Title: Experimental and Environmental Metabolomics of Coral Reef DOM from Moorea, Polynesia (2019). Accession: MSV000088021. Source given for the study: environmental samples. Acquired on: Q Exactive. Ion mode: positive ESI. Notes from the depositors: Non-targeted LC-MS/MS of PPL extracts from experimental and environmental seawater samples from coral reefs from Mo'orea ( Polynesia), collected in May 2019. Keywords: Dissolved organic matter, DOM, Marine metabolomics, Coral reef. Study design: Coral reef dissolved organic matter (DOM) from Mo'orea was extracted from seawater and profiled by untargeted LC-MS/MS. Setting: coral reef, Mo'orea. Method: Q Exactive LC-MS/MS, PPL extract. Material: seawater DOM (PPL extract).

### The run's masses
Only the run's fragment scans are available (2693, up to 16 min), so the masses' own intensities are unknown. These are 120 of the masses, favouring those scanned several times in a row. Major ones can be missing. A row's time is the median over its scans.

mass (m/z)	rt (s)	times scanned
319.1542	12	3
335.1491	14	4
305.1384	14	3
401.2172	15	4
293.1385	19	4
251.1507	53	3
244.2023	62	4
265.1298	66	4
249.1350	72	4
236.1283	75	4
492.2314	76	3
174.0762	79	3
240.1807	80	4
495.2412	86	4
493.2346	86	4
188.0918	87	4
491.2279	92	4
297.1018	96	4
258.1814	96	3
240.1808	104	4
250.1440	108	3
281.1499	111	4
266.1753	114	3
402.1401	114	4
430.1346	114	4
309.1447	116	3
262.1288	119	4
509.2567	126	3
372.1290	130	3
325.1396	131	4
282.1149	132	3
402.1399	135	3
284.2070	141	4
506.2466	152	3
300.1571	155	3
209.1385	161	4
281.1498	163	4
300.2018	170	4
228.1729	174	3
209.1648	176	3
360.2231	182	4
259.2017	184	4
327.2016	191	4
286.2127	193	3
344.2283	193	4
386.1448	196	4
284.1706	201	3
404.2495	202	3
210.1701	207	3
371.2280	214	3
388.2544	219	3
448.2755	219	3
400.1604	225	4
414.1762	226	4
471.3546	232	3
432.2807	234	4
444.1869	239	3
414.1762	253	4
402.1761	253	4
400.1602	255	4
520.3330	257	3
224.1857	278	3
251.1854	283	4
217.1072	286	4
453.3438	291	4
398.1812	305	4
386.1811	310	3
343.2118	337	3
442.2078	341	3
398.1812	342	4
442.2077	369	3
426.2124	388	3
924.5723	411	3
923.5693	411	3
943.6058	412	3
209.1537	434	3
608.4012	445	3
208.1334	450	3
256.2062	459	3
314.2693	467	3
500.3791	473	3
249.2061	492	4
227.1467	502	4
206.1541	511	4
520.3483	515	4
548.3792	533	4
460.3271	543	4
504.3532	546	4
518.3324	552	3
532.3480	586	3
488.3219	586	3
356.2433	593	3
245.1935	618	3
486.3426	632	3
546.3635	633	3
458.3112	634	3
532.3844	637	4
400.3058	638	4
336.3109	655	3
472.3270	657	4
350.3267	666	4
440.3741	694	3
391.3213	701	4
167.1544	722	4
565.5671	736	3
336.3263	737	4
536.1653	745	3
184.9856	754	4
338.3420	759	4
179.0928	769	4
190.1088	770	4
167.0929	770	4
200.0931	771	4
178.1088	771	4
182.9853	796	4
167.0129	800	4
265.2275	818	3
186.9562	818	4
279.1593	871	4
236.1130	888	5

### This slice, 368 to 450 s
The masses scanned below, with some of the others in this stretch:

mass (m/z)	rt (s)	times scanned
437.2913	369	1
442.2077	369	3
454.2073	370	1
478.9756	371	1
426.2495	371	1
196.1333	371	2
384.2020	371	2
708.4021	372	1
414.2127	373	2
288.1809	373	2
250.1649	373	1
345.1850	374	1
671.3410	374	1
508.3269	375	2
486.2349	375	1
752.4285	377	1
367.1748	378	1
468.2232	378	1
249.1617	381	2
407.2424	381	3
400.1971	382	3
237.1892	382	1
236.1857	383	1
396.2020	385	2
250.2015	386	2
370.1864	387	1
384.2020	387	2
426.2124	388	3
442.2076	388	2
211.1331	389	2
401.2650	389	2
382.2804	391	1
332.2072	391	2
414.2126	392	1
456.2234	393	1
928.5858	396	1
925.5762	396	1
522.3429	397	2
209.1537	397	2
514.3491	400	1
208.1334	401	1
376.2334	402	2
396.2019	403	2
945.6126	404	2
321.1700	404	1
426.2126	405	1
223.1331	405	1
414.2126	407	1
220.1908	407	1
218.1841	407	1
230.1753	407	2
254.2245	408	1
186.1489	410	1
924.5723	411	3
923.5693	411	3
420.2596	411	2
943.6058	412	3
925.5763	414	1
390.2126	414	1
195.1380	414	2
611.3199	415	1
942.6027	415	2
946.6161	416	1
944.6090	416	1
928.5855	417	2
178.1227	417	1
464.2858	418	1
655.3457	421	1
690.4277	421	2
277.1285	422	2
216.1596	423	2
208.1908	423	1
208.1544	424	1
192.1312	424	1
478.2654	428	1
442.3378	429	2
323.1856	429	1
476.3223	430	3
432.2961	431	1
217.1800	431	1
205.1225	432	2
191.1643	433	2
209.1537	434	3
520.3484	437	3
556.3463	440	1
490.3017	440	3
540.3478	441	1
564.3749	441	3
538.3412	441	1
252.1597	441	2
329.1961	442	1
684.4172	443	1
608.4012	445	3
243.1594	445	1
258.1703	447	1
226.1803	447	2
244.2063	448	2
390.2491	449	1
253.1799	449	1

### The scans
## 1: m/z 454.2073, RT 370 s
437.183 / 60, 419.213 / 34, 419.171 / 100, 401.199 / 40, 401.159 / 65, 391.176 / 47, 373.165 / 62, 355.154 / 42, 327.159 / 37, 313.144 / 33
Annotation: Ion C22H32NO9+, likely [M+NH4]+ of C22H28O9; structure open. (p = 0.89). Likely class: Prenol lipids.
Peaks: m/z 419.171 C22H27O8+ (loss of H2O + NH3); m/z 401.159 C22H25O7+ (loss of 2 H2O + NH3); m/z 391.176 C21H27O7+ (loss of CH5NO2); m/z 373.165 C21H25O6+; m/z 355.154 C21H23O5+; m/z 327.159 C20H23O4+; m/z 313.144 C19H21O4+

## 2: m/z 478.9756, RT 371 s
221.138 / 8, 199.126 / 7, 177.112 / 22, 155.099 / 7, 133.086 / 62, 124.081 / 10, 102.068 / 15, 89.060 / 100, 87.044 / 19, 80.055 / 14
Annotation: Fragments with one fitting formula: 133.086 C6H13O3+, 89.060 C4H9O2+, 87.044 C4H7O2+.

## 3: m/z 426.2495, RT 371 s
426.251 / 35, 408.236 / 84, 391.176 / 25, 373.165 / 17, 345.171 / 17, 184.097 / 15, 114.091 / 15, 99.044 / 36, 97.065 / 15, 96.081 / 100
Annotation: Ion formula probably C22H36NO7+. This scan alone may not settle the call. (p = 0.72).
Peaks: m/z 426.251 C22H36NO7+ (precursor); m/z 345.171 C20H25O5+; m/z 184.097 C9H14NO3+; m/z 114.091 C6H12NO+; m/z 99.044 C5H7O2+; m/z 97.065 C6H9O+; m/z 96.081 C6H10N+

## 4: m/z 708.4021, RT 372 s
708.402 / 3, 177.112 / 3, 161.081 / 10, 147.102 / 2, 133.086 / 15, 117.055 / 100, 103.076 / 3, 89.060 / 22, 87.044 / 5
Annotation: [M+NH4]+ of C30H58O17; a weak lead is COC(=O)COCCOCCOCCOCCOCCOCCOCCOCCOCCOCCOCCOCCOCC(=O)OC or something close to it. (p = 0.52).
Chance of each structure for C30H58O17 [M+NH4]+: 0.41 COC(=O)COCCOCCOCCOCCOCCOCCOCCOCCOCCOCCOCCOCCOCC(=O)OC; 0.30 O=C(O)CCOCCOCCOCCOCCOCCOCCOCCOCCOCCOCCOCCOCCOCCC(=O)O; 0.29 other
Peaks: m/z 708.402 C30H62NO17+ (precursor); m/z 161.081 C7H13O4+; m/z 133.086 C6H13O3+; m/z 117.055 C5H9O3+; m/z 89.060 C4H9O2+; m/z 87.044 C4H7O2+

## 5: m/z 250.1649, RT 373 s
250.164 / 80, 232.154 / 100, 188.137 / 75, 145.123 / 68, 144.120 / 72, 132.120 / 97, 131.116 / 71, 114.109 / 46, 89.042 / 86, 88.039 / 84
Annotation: Ion formula probably C11H24NO5+. Some main peaks are unassigned, so the spectrum may be mixed.

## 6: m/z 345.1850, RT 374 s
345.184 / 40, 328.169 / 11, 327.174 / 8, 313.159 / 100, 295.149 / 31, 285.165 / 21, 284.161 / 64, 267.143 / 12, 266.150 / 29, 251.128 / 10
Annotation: Ion formula probably C24H25O2+.

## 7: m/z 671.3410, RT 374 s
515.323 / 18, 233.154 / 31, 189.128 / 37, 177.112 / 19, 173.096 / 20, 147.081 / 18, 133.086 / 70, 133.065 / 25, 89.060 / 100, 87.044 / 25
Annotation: Fragments with one fitting formula: 133.086 C6H13O3+, 89.060 C4H9O2+, 87.044 C4H7O2+. Candidate ion formulas, none certain: C30H56O14P+ 0.36; C37H51O11+ 0.26; C35H52NaO11+ 0.14.

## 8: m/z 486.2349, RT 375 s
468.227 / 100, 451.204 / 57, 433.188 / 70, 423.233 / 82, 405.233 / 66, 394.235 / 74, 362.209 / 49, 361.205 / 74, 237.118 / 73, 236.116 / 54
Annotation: Composition C23H36NO10+; not identified further. This scan alone may not settle the call. (p = 0.93).
Peaks: m/z 433.188 C23H29O8+ (loss of 2 H2O + NH3); m/z 394.235 C22H34O6+•; m/z 362.209 C21H30O5+•

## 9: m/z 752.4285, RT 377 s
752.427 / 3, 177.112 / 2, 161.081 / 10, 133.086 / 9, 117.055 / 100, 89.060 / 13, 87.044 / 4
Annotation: [M+NH4]+ of C32H62O18; best candidate, uncertain: COC(=O)COCCOCCOCCOCCOCCOCCOCCOCCOCCOCCOCCOCCOCCOCC(=O)OC. (p = 0.62).
Chance of each structure for C32H62O18 [M+NH4]+: 0.62 COC(=O)COCCOCCOCCOCCOCCOCCOCCOCCOCCOCCOCCOCCOCCOCC(=O)OC; 0.11 O=C(O)CCOCCOCCOCCOCCOCCOCCOCCOCCOCCOCCOCCOCCOCCOCCC(=O)O; 0.27 other
Peaks: m/z 752.427 C32H66NO18+ (precursor); m/z 161.081 C7H13O4+; m/z 133.086 C6H13O3+; m/z 117.055 C5H9O3+; m/z 89.060 C4H9O2+

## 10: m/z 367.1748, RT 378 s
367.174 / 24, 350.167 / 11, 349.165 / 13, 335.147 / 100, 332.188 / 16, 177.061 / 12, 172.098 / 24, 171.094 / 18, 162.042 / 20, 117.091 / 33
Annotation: Composition C19H27O7+; not identified further. This scan alone may not settle the call.

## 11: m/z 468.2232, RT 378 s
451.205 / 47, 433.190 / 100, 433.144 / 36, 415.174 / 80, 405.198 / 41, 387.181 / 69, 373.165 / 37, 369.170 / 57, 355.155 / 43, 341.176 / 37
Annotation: Composition C23H34NO9+; not identified further. (p = 0.99).
Peaks: m/z 415.174 C23H27O7+ (loss of 2 H2O + NH3); m/z 387.181 C22H27O6+; m/z 373.165 C21H25O6+; m/z 369.170 C22H25O5+; m/z 355.155 C21H23O5+; m/z 341.176 C21H25O4+

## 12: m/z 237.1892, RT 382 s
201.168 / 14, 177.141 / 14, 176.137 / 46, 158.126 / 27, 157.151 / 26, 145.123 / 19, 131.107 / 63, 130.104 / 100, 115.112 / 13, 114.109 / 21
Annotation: Mass differences fit 2 H2O to 201.168.

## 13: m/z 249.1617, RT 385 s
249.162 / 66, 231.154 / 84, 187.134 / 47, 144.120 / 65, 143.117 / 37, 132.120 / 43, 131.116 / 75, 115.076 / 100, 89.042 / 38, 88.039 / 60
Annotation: Fragments with one fitting formula: 115.076 C6H11O2+.

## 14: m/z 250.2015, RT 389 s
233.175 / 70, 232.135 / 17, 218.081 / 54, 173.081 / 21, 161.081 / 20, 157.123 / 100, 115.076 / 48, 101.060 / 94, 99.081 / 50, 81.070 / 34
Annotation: Ion C12H28NO4+, likely [M+NH4]+ of C12H24O4; structure open. (p = 0.89).
Peaks: m/z 233.175 C12H25O4+ (loss of NH3); m/z 157.123 C9H17O2+; m/z 115.076 C6H11O2+; m/z 101.060 C5H9O2+; m/z 99.081 C6H11O+; m/z 81.070 C6H9+

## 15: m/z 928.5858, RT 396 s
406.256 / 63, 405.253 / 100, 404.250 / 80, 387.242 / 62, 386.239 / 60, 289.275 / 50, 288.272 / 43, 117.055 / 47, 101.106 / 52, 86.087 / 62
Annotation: Fragments with one fitting formula: 117.055 C5H9O3+.

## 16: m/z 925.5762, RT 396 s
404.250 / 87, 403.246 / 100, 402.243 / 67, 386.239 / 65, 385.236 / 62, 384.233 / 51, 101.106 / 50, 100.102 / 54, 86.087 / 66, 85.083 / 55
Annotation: No confident match or formula.

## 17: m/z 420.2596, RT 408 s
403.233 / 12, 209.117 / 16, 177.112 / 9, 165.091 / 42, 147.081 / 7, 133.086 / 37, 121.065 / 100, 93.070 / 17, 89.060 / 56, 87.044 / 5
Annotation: Likely OCCOCCOCCOCCOCCOCCOCCOc1ccccc1 (C20H34O8, [M+NH4]+). (p = 0.78).
Chance of each structure for C20H34O8 [M+NH4]+: 0.78 OCCOCCOCCOCCOCCOCCOCCOc1ccccc1; 0.22 other
Peaks: m/z 403.233 C20H35O8+ (loss of NH3); m/z 209.117 C12H17O3+ from *CCOCCOCCOc1ccccc1; m/z 177.112 C8H17O4+ from *CCOCCOCCOCCO; m/z 165.091 C10H13O2+ from *CCOCCOc1ccccc1; m/z 147.081 C10H11O+; m/z 133.086 C6H13O3+ from *CCOCCOCCO; m/z 121.065 C8H9O+ from *CCOc1ccccc1; m/z 93.070 C7H9+; m/z 89.060 C4H9O2+ from *CCOCCO; m/z 87.044 C4H7O2+

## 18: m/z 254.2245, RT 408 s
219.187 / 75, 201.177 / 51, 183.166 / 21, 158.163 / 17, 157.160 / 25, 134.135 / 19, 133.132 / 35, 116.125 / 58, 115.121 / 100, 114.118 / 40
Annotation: Mass differences fit H2O + NH3 to 219.187.

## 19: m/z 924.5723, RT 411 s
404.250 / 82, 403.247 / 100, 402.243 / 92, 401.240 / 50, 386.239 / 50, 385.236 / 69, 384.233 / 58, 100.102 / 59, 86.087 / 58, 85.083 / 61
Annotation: No annotation.

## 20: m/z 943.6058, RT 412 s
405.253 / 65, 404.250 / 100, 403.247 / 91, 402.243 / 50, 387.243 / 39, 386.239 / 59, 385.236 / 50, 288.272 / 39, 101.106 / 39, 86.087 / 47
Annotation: No annotation.

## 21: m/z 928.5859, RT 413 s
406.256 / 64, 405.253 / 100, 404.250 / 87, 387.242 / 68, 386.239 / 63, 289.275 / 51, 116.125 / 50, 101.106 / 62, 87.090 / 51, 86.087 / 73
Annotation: Unassigned.

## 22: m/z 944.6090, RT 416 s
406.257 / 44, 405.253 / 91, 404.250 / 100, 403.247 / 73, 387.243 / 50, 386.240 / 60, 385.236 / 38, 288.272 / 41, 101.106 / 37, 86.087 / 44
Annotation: No annotation.

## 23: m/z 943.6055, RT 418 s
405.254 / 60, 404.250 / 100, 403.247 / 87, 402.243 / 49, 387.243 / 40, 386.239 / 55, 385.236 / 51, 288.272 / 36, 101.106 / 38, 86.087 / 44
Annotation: Unassigned.

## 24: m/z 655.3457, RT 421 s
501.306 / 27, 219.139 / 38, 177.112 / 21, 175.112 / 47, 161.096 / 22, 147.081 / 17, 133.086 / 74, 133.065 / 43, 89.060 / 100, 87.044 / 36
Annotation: Fragments with one fitting formula: 133.086 C6H13O3+, 89.060 C4H9O2+, 87.044 C4H7O2+. Candidate ion formulas, none certain: C30H56O13P+ 0.31; C37H51O10+ 0.17; C35H52NaO10+ 0.13.

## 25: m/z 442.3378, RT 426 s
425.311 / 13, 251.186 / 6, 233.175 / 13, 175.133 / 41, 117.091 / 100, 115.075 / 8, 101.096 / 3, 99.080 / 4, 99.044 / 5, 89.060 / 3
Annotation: Likely PPG (7), CC(O)COC(C)COC(C)COC(C)COC(C)COC(C)COC(C)CO (C21H44O8, [M+NH4]+). (p = 0.76).
Chance of each structure for C21H44O8 [M+NH4]+: 0.76 PPG (7), CC(O)COC(C)COC(C)COC(C)COC(C)COC(C)COC(C)CO; 0.04 CC(O)COCC(C)OCC(C)OCC(C)OCC(C)OCC(C)OCC(C)O; 0.20 other
Peaks: m/z 425.311 C21H45O8+ (loss of NH3); m/z 251.186 C12H27O5+; m/z 233.175 C12H25O4+; m/z 175.133 C9H19O3+; m/z 117.091 C6H13O2+; m/z 115.075 C6H11O2+; m/z 99.080 C6H11O+; m/z 99.044 C5H7O2+

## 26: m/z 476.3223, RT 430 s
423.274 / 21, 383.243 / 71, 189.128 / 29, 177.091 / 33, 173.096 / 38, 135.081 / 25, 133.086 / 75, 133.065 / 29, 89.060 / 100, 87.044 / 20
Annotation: Candidate ion formulas, none certain: C24H46NO8+ 0.83. Top candidate: [M+NH4]+ of C24H42O8. Under C24H46NO8+: peaks explained: 423.274 C24H39O6+, 383.243 C21H35O6+, 189.128 C13H17O+, 177.091 C11H13O2+, 173.096 C12H13O+, 135.081 C9H11O+, 133.086 C6H13O3+, 133.065 C9H9O+, 89.060 C4H9O2+, 87.044 C4H7O2+.

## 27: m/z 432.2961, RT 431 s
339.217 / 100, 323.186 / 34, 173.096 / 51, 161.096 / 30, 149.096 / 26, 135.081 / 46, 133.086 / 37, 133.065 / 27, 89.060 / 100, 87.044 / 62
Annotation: Ion formula probably C22H42NO7+. Another ion of the same compound would help confirm this. (p = 0.71).
Peaks: m/z 339.217 C19H31O5+; m/z 173.096 C12H13O+; m/z 161.096 C11H13O+; m/z 149.096 C10H13O+; m/z 135.081 C9H11O+; m/z 133.086 C6H13O3+; m/z 133.065 C9H9O+; m/z 89.060 C4H9O2+; m/z 87.044 C4H7O2+

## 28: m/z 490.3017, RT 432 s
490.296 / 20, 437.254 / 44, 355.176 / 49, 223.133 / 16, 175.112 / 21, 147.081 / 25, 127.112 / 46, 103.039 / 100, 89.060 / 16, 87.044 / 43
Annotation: Ion C24H44NO9+, likely [M+NH4]+ of C24H40O9; structure open. This scan alone may not settle the call. (p = 0.71).
Peaks: m/z 490.296 C24H44NO9+ (precursor); m/z 437.254 C24H37O7+ (loss of 2 H2O + NH3); m/z 223.133 C13H19O3+; m/z 175.112 C12H15O+; m/z 147.081 C10H11O+; m/z 127.112 C8H15O+; m/z 103.039 C4H7O3+; m/z 89.060 C4H9O2+; m/z 87.044 C4H7O2+

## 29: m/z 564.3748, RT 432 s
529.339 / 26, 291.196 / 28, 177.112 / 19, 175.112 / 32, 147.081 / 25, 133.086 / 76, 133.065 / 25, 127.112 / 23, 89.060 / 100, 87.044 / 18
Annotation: Ion formula probably C28H54NO10+. (p = 0.56).
Peaks: m/z 529.339 C28H49O9+ (loss of H2O + NH3); m/z 291.196 C18H27O3+; m/z 177.112 C8H17O4+; m/z 175.112 C12H15O+; m/z 147.081 C10H11O+; m/z 133.086 C6H13O3+; m/z 133.065 C9H9O+; m/z 127.112 C8H15O+; m/z 89.060 C4H9O2+; m/z 87.044 C4H7O2+

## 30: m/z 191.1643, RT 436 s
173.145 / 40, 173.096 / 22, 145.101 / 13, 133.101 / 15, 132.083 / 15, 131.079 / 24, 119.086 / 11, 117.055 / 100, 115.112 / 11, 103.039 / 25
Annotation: Ion formula probably C10H23O3+. This scan alone may not settle the call. Some main peaks are unassigned, so the spectrum may be mixed.

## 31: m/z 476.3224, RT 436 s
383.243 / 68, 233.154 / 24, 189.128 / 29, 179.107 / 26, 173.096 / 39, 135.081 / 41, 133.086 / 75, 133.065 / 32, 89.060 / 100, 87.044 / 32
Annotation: Candidate ion formulas, none certain: C24H46NO8+ 0.79. Top candidate: [M+NH4]+ of C24H42O8. Under C24H46NO8+: fragment formulas: 383.243 C21H35O6+, 233.154 C15H21O2+, 189.128 C13H17O+, 179.107 C11H15O2+, 173.096 C12H13O+, 135.081 C9H11O+, 133.086 C6H13O3+, 133.065 C9H9O+, 89.060 C4H9O2+, 87.044 C4H7O2+.

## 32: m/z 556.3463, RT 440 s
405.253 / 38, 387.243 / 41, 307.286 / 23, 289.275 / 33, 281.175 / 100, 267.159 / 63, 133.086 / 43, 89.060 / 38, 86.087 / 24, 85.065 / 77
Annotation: Ion formula probably C29H50NO9+. The call may need more than this one scan. (p = 0.72).
Chance of each structure for C29H49NO9 [M+H]+: 0.12 CCC1OC(=O)C(C)C(O)C(C)C(OC2OC(C)CC(N(C)C)C2O)C2(C)CC(C)C3(OC1(C)C=C3CO)O2; 0.88 other
Peaks: m/z 289.275 C17H37O3+; m/z 281.175 C16H25O4+; m/z 267.159 C15H23O4+; m/z 133.086 C6H13O3+; m/z 89.060 C4H9O2+; m/z 85.065 C5H9O+

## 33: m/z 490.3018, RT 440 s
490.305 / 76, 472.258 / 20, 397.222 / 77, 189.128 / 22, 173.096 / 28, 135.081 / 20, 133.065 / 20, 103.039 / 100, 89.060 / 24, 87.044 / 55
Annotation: Candidate ion formulas, none certain: C24H44NO9+ 0.69. Under C24H44NO9+: assigned product ions: 397.222 C21H33O7+, 189.128 C13H17O+, 173.096 C12H13O+, 135.081 C9H11O+, 133.065 C9H9O+, 103.039 C4H7O3+, 89.060 C4H9O2+, 87.044 C4H7O2+.

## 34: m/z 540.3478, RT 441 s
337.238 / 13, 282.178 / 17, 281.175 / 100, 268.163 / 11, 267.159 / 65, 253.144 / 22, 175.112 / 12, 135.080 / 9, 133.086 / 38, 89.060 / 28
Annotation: Candidate ion formulas, none certain: C26H55NO6PS+ 0.73. Top candidate: [M+H]+ of C26H54NO6PS. Under C26H55NO6PS+: fragment formulas: 175.112 C12H15O+, 135.080 C9H11O+.

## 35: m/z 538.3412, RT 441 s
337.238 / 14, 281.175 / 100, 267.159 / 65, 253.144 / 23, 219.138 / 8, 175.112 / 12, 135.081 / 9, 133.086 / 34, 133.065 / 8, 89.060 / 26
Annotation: Fragments with one fitting formula: 135.081 C9H11O+, 133.086 C6H13O3+, 89.060 C4H9O2+.

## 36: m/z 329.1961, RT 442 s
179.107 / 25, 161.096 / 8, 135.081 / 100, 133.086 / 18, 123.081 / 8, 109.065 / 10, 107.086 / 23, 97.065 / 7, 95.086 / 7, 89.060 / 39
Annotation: [M+H]+ of C17H28O6; a weak lead is Cc1ccc(OCCOCCOCCOCCOCCO)cc1 or something close to it. (p = 0.50).
Peaks: m/z 179.107 C11H15O2+; m/z 161.096 C11H13O+; m/z 135.081 C9H11O+; m/z 133.086 C6H13O3+; m/z 123.081 C8H11O+; m/z 109.065 C7H9O+; m/z 107.086 C8H11+; m/z 97.065 C6H9O+; m/z 95.086 C7H11+; m/z 89.060 C4H9O2+

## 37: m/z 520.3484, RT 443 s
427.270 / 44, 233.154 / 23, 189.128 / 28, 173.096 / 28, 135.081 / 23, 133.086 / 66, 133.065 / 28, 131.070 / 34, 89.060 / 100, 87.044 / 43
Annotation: Ion C26H50NO9+, likely [M+NH4]+ of C26H46O9; structure open. (p = 1.00).
Peaks: m/z 427.270 C23H39O7+; m/z 233.154 C15H21O2+; m/z 189.128 C13H17O+; m/z 173.096 C12H13O+; m/z 135.081 C9H11O+; m/z 133.086 C6H13O3+; m/z 133.065 C9H9O+; m/z 131.070 C6H11O3+; m/z 89.060 C4H9O2+; m/z 87.044 C4H7O2+

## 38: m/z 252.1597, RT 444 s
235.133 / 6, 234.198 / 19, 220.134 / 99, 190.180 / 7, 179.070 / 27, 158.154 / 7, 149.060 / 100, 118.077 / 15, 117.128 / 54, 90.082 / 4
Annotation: Composition C14H22NO3+; not identified further. (p = 1.00).
Peaks: m/z 235.133 C14H19O3+ (loss of NH3); m/z 220.134 C13H18NO2+ (loss of CH4O); m/z 179.070 C10H11O3+ (loss of C4H11N); m/z 149.060 C9H9O2+; m/z 117.128 C7H17O+

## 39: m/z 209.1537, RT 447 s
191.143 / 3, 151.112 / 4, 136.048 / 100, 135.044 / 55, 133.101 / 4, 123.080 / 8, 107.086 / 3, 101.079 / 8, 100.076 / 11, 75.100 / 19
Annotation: Ion C13H21O2+, likely [M+H]+ of C13H20O2; structure open.

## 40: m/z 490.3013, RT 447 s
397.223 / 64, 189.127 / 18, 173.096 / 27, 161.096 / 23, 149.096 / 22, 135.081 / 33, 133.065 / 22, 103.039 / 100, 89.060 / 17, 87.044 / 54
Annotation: Ion C24H44NO9+, likely [M+NH4]+ of C24H40O9; structure open. (p = 0.86).
Peaks: m/z 397.223 C21H33O7+; m/z 189.127 C13H17O+; m/z 173.096 C12H13O+; m/z 161.096 C11H13O+; m/z 149.096 C10H13O+; m/z 135.081 C9H11O+; m/z 133.065 C9H9O+; m/z 103.039 C4H7O3+; m/z 89.060 C4H9O2+; m/z 87.044 C4H7O2+

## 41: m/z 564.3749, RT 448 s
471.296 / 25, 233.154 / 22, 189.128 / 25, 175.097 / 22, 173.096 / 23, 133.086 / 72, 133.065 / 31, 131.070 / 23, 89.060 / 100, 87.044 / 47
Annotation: Ion C28H54NO10+, likely [M+NH4]+ of C28H50O10; structure open. (p = 0.99).
Peaks: m/z 471.296 C25H43O8+; m/z 233.154 C15H21O2+; m/z 189.128 C13H17O+; m/z 175.097 C8H15O4+; m/z 173.096 C12H13O+; m/z 133.086 C6H13O3+; m/z 133.065 C9H9O+; m/z 131.070 C6H11O3+; m/z 89.060 C4H9O2+; m/z 87.044 C4H7O2+

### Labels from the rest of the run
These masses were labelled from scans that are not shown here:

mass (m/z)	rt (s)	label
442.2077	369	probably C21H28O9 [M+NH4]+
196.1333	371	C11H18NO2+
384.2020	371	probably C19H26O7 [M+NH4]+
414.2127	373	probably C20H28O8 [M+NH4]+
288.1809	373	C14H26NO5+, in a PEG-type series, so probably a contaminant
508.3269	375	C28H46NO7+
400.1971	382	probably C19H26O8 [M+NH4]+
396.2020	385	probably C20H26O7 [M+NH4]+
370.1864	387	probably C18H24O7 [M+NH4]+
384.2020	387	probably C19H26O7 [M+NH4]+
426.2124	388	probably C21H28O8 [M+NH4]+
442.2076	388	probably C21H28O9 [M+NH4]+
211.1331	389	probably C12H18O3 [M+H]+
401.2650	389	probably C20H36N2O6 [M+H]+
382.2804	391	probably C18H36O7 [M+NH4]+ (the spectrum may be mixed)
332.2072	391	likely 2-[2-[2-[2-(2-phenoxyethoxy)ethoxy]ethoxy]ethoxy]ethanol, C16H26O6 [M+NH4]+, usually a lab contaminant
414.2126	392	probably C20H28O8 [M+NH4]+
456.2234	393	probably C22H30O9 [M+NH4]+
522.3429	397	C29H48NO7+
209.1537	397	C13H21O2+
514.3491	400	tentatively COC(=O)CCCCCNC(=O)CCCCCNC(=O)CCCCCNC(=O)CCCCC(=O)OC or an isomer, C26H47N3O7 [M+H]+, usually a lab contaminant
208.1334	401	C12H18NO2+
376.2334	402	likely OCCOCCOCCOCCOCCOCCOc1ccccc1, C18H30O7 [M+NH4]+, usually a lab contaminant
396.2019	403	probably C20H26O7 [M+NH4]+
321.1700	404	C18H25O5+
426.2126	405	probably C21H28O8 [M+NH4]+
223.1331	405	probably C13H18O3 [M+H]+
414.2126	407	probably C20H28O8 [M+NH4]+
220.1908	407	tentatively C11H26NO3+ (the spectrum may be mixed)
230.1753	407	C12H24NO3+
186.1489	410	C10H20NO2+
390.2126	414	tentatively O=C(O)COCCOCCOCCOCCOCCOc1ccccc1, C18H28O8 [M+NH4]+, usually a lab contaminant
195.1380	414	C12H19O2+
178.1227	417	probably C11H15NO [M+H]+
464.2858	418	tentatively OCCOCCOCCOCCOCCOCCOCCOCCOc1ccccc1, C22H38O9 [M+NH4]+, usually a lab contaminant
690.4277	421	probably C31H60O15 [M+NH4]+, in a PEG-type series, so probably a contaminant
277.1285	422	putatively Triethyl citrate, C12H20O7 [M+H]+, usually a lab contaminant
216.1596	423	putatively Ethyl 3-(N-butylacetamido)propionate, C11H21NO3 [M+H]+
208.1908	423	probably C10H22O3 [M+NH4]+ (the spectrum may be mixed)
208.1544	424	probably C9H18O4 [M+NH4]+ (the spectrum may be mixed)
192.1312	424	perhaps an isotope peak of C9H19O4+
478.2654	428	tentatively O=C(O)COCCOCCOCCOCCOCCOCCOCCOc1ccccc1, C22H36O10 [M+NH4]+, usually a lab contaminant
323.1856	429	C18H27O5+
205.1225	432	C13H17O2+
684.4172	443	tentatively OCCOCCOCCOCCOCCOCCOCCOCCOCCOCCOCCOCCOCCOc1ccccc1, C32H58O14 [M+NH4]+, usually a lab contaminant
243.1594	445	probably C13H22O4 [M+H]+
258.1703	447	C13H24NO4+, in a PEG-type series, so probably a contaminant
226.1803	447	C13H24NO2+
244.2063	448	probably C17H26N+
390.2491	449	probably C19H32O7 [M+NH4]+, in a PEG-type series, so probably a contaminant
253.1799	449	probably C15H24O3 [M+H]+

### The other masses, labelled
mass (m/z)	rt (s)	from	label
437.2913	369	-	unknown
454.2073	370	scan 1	probably C22H28O9 [M+NH4]+
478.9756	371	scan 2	unknown
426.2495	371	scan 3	tentatively C22H36NO7+
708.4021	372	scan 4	tentatively COC(=O)COCCOCCOCCOCCOCCOCCOCCOCCOCCOCCOCCOCCOCC(=O)OC or an isomer, C30H58O17 [M+NH4]+, usually a lab contaminant
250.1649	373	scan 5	tentatively C11H24NO5+ (the spectrum may be mixed)
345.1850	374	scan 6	tentatively C24H25O2+
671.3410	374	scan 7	unknown
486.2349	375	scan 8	probably C23H36NO10+
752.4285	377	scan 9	tentatively COC(=O)COCCOCCOCCOCCOCCOCCOCCOCCOCCOCCOCCOCCOCCOCC(=O)OC, C32H62O18 [M+NH4]+, usually a lab contaminant
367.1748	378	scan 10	probably C19H27O7+
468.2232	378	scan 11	C23H34NO9+
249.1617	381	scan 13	unknown
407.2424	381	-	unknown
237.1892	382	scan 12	unknown
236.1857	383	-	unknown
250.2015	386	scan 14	probably C12H24O4 [M+NH4]+
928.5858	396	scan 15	unknown
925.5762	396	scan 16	unknown
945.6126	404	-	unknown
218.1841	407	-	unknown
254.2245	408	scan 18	unknown
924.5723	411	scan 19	unknown
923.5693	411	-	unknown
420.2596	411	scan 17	likely OCCOCCOCCOCCOCCOCCOCCOc1ccccc1, C20H34O8 [M+NH4]+, usually a lab contaminant
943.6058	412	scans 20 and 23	unknown
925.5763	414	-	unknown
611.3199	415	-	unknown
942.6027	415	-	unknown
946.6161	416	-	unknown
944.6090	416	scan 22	unknown
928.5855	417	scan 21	unknown
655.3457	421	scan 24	unknown
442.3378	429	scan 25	likely PPG (7), C21H44O8 [M+NH4]+, usually a lab contaminant
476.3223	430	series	probably a PEG-type polymer or detergent, in a series with steps of C2H4O
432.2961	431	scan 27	tentatively C22H42NO7+, in a PEG-type series, so probably a contaminant
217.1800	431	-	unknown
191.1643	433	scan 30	tentatively C10H23O3+ (the spectrum may be mixed)
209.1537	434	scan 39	probably C13H20O2 [M+H]+
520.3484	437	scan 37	probably C26H46O9 [M+NH4]+, in a PEG-type series, so probably a contaminant
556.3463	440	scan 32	tentatively C29H50NO9+
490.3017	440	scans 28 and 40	probably C24H40O9 [M+NH4]+
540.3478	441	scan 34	unknown
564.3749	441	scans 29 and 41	probably C28H50O10 [M+NH4]+, in a PEG-type series, so probably a contaminant
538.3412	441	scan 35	unknown
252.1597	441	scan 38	C14H22NO3+
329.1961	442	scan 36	tentatively Cc1ccc(OCCOCCOCCOCCOCCO)cc1 or an isomer, C17H28O6 [M+H]+, usually a lab contaminant
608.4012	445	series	probably a PEG-type polymer or detergent, in a series with steps of C2H4O